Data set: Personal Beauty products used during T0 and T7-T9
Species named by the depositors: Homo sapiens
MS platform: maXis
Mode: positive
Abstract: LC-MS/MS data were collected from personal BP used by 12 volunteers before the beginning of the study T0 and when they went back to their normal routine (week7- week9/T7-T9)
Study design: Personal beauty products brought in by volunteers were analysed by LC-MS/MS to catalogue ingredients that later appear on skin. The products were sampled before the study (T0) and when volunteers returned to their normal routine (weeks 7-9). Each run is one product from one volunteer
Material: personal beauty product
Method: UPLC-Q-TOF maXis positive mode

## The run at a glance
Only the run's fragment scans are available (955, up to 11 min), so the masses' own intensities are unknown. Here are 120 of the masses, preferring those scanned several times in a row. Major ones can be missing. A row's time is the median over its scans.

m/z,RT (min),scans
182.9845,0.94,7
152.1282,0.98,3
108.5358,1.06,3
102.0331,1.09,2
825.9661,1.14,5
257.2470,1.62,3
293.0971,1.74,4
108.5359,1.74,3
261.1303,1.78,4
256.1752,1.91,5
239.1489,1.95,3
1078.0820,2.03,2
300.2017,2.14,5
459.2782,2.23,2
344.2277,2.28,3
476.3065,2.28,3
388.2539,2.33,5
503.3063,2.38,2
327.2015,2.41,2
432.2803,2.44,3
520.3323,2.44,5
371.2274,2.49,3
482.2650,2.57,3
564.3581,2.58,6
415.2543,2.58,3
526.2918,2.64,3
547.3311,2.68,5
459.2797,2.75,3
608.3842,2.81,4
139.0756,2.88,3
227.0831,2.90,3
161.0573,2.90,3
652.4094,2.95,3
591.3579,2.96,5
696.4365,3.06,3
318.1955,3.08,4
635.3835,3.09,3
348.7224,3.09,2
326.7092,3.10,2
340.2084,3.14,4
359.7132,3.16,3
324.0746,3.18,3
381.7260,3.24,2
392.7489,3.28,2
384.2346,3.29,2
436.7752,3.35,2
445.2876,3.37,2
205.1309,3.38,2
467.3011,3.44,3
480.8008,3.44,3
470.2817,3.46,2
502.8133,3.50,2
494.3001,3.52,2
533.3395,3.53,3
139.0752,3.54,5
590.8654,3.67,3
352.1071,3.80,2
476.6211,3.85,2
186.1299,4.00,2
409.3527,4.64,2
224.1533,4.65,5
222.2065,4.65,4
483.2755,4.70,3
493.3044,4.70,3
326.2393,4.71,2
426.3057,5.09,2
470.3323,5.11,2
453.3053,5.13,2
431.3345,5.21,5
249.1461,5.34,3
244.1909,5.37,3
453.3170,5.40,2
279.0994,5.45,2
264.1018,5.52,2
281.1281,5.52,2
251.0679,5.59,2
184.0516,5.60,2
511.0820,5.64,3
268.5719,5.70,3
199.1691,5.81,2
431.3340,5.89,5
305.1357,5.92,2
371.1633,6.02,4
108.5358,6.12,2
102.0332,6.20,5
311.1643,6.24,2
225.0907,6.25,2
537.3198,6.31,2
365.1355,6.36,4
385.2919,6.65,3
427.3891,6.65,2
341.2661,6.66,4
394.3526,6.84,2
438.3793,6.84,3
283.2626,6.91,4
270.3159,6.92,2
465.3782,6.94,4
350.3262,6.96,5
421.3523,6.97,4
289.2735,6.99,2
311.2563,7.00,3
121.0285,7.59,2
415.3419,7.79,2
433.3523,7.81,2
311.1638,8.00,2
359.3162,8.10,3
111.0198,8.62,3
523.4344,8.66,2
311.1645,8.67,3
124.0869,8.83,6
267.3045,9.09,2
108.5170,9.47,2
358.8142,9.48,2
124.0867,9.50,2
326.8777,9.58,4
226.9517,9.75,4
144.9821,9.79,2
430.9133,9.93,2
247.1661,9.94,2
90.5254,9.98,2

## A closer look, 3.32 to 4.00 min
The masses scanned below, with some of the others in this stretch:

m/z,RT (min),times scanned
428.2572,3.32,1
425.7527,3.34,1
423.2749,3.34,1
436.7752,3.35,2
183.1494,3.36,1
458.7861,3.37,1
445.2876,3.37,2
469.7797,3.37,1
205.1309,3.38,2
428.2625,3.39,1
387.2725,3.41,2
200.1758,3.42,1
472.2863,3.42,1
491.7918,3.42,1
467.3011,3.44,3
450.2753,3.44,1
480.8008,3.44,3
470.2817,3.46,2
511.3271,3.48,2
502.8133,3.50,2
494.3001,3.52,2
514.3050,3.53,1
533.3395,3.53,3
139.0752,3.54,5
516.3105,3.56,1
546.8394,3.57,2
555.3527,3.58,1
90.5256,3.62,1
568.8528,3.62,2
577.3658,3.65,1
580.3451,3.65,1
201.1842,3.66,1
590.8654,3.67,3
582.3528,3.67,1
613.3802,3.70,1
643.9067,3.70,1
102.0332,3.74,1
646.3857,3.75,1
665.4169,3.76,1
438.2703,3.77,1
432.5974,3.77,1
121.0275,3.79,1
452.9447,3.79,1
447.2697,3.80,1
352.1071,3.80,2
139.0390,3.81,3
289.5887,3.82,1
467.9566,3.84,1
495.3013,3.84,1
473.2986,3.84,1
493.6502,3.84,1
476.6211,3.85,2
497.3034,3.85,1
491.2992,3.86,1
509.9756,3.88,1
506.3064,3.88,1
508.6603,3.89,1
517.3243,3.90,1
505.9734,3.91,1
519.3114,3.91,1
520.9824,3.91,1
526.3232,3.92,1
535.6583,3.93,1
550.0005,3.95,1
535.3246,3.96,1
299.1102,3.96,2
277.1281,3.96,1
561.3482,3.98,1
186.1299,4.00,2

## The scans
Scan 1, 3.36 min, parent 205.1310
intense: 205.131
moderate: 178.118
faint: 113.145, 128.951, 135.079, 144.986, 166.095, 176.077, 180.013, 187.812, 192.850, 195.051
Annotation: Tentative composition C10H18N2NaO+. A better scan would help confirm this.

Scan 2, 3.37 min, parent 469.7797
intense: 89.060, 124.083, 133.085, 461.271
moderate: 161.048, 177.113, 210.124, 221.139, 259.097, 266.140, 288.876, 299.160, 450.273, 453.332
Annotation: Low-mass fragments fit 89.060 C4H9O2+. No confident formula. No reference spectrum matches.

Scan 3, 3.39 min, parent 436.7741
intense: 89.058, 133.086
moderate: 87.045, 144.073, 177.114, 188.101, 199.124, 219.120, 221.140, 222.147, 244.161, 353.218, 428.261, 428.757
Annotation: Low-mass fragments fit 89.058 C4H9O2+, 87.045 C4H7O2+. No confident formula. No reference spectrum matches.

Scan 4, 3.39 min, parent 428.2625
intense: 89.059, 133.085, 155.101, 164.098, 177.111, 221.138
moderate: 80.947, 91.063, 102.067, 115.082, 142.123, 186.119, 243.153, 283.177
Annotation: Low-mass fragments fit 89.059 C4H9O2+. No confident formula. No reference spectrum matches.

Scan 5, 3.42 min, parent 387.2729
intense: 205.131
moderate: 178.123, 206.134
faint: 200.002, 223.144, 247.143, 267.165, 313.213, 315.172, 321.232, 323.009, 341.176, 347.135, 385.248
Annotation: The ion is C20H36N4NaO2+. A better scan would help confirm this. Estimated probability 0.96.
Peak formulas, by exact mass:
  m/z 178.123 C11H16NO+
  m/z 205.131 C10H18N2NaO+ (C10H18N2O lost)

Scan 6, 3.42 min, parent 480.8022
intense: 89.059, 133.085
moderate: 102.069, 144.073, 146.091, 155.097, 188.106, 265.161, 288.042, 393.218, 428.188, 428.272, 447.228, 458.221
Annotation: Low-mass fragments fit 146.091 C5H12N3O2+, 89.059 C4H9O2+. No confident formula. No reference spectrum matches.

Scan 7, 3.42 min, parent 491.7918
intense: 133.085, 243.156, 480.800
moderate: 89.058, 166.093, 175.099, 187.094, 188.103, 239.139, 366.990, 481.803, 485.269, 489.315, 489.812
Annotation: Low-mass fragments fit 89.058 C4H9O2+. No confident formula. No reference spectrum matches.

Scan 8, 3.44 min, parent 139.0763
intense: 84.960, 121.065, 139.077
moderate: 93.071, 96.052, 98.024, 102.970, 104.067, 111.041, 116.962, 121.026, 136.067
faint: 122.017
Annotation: Neutral losses: H2O to 121.065, CH2O2 to 93.071. Low-mass fragments fit 93.071 C7H9+. No confident formula. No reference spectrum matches.

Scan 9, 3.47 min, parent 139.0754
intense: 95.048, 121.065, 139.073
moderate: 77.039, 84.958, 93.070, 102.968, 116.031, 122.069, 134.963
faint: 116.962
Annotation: Neutral losses: H2O to 121.065, CH2O2 to 93.070. Tentative formulas, best first: C8H11O2+, score 0.91. Top candidate: [M+H]+ of C8H10O2. If C8H11O2+: fragments: 121.065 C8H9O+, 95.048 C6H7O+, 93.070 C7H9+, 77.039 C6H5+. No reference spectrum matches.

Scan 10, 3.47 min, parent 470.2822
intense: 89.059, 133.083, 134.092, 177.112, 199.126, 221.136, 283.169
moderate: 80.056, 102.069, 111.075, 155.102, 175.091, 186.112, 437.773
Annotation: Low-mass fragments fit 89.059 C4H9O2+. No confident formula. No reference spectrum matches.

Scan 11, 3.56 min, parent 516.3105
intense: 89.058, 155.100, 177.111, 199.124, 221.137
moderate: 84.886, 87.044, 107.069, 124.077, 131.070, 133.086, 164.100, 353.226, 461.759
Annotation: Low-mass fragments fit 107.069 C4H11O3+, 87.044 C4H7O2+. No confident formula. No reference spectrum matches.

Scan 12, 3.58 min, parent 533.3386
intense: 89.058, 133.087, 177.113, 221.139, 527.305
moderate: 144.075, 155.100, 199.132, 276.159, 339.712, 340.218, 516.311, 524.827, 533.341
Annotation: Neutral losses: NH3 to 516.311. Low-mass fragments fit 144.075 C5H10N3O2+. No confident formula. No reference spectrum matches.

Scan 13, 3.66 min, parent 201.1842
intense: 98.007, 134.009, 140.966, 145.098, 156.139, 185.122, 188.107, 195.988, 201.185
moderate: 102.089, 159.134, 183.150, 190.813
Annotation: Tentative composition C12H25O2+. A better scan would help confirm this. Some main peaks are unassigned, so the spectrum may be mixed.

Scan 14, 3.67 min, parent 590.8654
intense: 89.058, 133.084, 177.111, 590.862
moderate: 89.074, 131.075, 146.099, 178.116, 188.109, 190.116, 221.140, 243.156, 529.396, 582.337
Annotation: Low-mass fragments fit 89.058 C4H9O2+. No confident formula. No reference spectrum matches.

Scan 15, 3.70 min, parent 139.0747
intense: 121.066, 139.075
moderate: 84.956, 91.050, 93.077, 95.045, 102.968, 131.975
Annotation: Likely formula C8H10O2 ([M+H]+, ion C8H11O2+).

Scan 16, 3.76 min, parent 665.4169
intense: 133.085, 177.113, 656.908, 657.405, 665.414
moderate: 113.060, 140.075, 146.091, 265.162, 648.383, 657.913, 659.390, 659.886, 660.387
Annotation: Low-mass fragments fit 146.091 C5H12N3O2+. No confident formula. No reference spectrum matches.

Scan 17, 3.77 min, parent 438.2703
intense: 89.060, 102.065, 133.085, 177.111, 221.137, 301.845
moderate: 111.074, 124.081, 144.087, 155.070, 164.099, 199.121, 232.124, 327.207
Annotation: Low-mass fragments fit 102.065 C3H8N3O+, 89.060 C4H9O2+. No confident formula. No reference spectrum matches.

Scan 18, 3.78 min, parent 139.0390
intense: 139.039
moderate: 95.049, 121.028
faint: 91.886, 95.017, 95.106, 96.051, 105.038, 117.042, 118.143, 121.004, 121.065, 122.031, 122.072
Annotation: Likely formula C7H6O3 ([M+H]+, ion C7H7O3+). A better scan would help confirm this. Estimated probability 0.83.
Possible structures for C7H6O3 [M+H]+ (probability):
  2-pyran-4-ylideneacetic acid, O=C(O)C=C1C=COC=C1: 0.08
  4-Hydroxybenzoic acid, O=C(O)c1ccc(O)cc1: 0.05
  3-hydroxybenzoic acid, O=C(O)c1cccc(O)c1: 0.04
  O=C(O)C1=CC=CC12CO2 (in silico): 0.03
  not listed: 0.80
Peak formulas, by exact mass:
  m/z 95.049 C6H7O+ (CO2 lost)
  m/z 121.028 C7H5O2+ (H2O lost)
  m/z 139.039 precursor

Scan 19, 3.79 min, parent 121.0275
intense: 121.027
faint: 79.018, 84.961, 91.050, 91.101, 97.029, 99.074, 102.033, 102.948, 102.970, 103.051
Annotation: Tentative composition C7H5O2+. Another ion of the same compound would help confirm this.

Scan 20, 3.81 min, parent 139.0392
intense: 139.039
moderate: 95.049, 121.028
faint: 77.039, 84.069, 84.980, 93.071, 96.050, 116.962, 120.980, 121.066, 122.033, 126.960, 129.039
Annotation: Likely formula C7H6O3 ([M+H]+, ion C7H7O3+). A better scan would help confirm this. Estimated probability 0.83.
Possible structures for C7H6O3 [M+H]+ (probability):
  2-pyran-4-ylideneacetic acid, O=C(O)C=C1C=COC=C1: 0.08
  4-Hydroxybenzoic acid, O=C(O)c1ccc(O)cc1: 0.05
  3-hydroxybenzoic acid, O=C(O)c1cccc(O)c1: 0.04
  O=C(O)C1=CC=CC12CO2 (in silico): 0.03
  not listed: 0.80
Peak formulas, by exact mass:
  m/z 77.039 C6H5+ (CH2O3 lost)
  m/z 95.049 C6H7O+ (CO2 lost)
  m/z 121.028 C7H5O2+ (H2O lost)
  m/z 139.039 precursor

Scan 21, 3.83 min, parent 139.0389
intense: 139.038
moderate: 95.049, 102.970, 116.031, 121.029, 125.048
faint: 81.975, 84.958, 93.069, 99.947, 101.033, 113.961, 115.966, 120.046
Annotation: Likely formula C7H6O3 ([M+H]+, ion C7H7O3+).

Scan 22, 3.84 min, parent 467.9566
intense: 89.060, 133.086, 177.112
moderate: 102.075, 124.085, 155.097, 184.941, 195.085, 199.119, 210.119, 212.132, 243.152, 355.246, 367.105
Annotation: Low-mass fragments fit 89.060 C4H9O2+. No confident formula. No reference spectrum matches.

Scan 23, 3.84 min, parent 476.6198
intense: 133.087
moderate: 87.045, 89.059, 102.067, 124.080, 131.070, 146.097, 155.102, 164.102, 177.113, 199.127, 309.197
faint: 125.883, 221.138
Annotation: Low-mass fragments fit 146.097 C10H12N+, 89.059 C4H9O2+, 87.045 C4H7O2+. No confident formula. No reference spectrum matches.

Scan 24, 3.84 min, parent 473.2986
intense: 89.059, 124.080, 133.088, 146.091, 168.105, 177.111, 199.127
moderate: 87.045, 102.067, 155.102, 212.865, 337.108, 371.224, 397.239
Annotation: Low-mass fragments fit 146.091 C5H12N3O2+, 89.059 C4H9O2+, 87.045 C4H7O2+. No confident formula. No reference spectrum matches.

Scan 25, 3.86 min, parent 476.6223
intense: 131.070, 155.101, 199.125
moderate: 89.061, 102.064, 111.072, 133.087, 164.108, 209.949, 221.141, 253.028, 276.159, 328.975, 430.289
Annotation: Low-mass fragments fit 164.108 C10H14NO+, 89.061 C4H9O2+. No confident formula. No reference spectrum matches.

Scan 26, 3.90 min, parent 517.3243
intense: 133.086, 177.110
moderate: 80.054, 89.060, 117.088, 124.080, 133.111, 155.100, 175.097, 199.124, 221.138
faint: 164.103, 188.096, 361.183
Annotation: Low-mass fragments fit 89.060 C4H9O2+. No confident formula. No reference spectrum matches.

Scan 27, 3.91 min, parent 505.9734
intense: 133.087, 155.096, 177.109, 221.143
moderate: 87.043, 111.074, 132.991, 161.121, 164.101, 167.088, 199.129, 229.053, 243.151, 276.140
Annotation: Low-mass fragments fit 87.043 C4H7O2+. No confident formula. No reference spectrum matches.

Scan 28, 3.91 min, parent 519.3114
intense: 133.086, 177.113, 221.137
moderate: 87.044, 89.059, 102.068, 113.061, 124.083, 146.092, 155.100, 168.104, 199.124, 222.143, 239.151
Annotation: Low-mass fragments fit 113.061 C6H9O2+, 89.059 C4H9O2+, 87.044 C4H7O2+. No confident formula. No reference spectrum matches.

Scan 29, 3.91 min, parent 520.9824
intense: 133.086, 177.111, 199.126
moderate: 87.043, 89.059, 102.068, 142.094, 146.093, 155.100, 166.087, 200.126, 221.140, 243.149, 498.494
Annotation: Low-mass fragments fit 89.059 C4H9O2+, 87.043 C4H7O2+. No confident formula. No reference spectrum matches.

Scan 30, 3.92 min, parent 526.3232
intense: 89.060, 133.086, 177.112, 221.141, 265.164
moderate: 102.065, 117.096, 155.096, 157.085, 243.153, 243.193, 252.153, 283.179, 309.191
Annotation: Tentative composition C24H48NO11+. Estimated probability 0.57.
Peak formulas, by exact mass:
  m/z 89.060 C4H9O2+
  m/z 133.086 C6H13O3+
  m/z 157.085 C8H13O3+
  m/z 177.112 C8H17O4+
  m/z 265.164 C12H25O6+
  m/z 309.191 C14H29O7+

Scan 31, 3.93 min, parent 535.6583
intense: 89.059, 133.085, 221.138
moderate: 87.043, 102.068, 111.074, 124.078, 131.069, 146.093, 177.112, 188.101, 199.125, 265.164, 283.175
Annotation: Low-mass fragments fit 89.059 C4H9O2+, 87.043 C4H7O2+. No confident formula. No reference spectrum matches.

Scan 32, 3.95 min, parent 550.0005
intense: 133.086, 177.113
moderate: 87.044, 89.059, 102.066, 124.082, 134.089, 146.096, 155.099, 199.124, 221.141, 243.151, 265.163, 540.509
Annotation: Low-mass fragments fit 146.096 C10H12N+, 89.059 C4H9O2+, 87.044 C4H7O2+. No confident formula. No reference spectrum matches.

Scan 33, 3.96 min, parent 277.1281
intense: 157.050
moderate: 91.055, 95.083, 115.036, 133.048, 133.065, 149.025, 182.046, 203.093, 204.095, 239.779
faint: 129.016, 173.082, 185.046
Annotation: Tentatively Triethyl citrate, CCOC(=O)CC(O)(CC(=O)OCC)C(=O)OCC (C12H20O7, [M+H]+).

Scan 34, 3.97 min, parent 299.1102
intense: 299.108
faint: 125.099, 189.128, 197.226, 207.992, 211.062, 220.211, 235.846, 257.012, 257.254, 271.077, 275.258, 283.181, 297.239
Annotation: Comes out with scan 33, and together they fit one molecule, C12H20O7, as [M+H]+ there and [M+Na]+ here. So this ion is probably C12H20NaO7+.

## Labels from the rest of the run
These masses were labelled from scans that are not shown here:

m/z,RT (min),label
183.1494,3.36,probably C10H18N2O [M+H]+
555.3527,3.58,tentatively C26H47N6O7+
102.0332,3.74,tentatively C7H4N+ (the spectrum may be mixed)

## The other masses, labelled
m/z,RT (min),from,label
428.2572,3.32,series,"probably a PEG-type polymer or detergent, one of a series 44.026 Da apart in neutral mass"
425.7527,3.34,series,"probably a PEG-type polymer or detergent, one of a series 44.026 Da apart in neutral mass"
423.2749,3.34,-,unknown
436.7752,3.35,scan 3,unknown
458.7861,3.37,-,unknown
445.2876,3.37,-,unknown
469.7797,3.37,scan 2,unknown
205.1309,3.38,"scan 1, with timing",probably [M+Na]+ of the molecule that gives 183.1494 (C10H18N2O)
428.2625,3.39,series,"probably a PEG-type polymer or detergent, one of a series 44.026 Da apart in neutral mass"
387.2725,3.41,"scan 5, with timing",probably [2M+Na]+ of the molecule that gives 183.1494 (C10H18N2O)
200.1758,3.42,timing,probably [M+NH4]+ of the molecule that gives 183.1494 (C10H18N2O)
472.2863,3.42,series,"probably a PEG-type polymer or detergent, one of a series 44.026 Da apart in neutral mass"
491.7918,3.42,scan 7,unknown
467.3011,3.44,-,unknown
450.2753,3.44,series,"probably a PEG-type polymer or detergent, one of a series 44.026 Da apart in neutral mass"
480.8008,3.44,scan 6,unknown
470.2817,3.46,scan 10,unknown
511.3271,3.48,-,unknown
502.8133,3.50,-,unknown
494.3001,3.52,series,"probably a PEG-type polymer or detergent, one of a series 44.026 Da apart in neutral mass"
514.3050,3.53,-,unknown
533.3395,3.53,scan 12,unknown
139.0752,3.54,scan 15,probably C8H10O2 [M+H]+
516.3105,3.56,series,"probably a PEG-type polymer or detergent, one of a series 44.026 Da apart in neutral mass"
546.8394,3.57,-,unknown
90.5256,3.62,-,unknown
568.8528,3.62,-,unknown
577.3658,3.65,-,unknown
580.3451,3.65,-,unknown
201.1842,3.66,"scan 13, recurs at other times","tentatively C12H25O2+ (the spectrum may be mixed) (perhaps background, or a peak's tail)"
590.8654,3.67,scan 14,unknown
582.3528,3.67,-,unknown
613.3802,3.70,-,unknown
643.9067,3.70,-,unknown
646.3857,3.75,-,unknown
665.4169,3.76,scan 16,unknown
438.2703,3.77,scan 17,unknown
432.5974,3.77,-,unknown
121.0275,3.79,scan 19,tentatively C7H5O2+
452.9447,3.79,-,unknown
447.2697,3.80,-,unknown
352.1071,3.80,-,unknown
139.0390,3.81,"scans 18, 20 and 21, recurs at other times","probably C7H6O3 [M+H]+ (perhaps background, or a peak's tail)"
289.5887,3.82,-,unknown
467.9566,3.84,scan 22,unknown
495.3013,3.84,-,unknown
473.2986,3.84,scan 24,unknown
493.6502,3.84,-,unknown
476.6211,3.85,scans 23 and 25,unknown
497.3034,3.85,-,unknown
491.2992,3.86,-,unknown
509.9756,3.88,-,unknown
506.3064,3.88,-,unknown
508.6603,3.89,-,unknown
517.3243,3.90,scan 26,unknown
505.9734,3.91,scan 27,unknown
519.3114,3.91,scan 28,unknown
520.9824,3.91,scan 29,unknown
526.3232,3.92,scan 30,tentatively C24H48NO11+
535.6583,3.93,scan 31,unknown
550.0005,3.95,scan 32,unknown
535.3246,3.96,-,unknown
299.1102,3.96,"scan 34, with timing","probably [M+Na]+ of the molecule that gives 277.1281 (tentatively Triethyl citrate), usually a lab contaminant"
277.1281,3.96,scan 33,"tentatively Triethyl citrate, C12H20O7 [M+H]+, usually a lab contaminant"
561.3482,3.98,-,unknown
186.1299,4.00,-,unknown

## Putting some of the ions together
- At 3.36 min, 4 masses probably come from one molecule, C10H18N2O: 183.1494 [M+H]+, 205.1309 [M+Na]+, 200.1758 [M+NH4]+ and 387.2725 [2M+Na]+.
- At 3.96 min, 2 masses probably come from one molecule, tentatively Triethyl citrate (C12H20O7), usually a lab contaminant: 277.1281 [M+H]+ and 299.1102 [M+Na]+.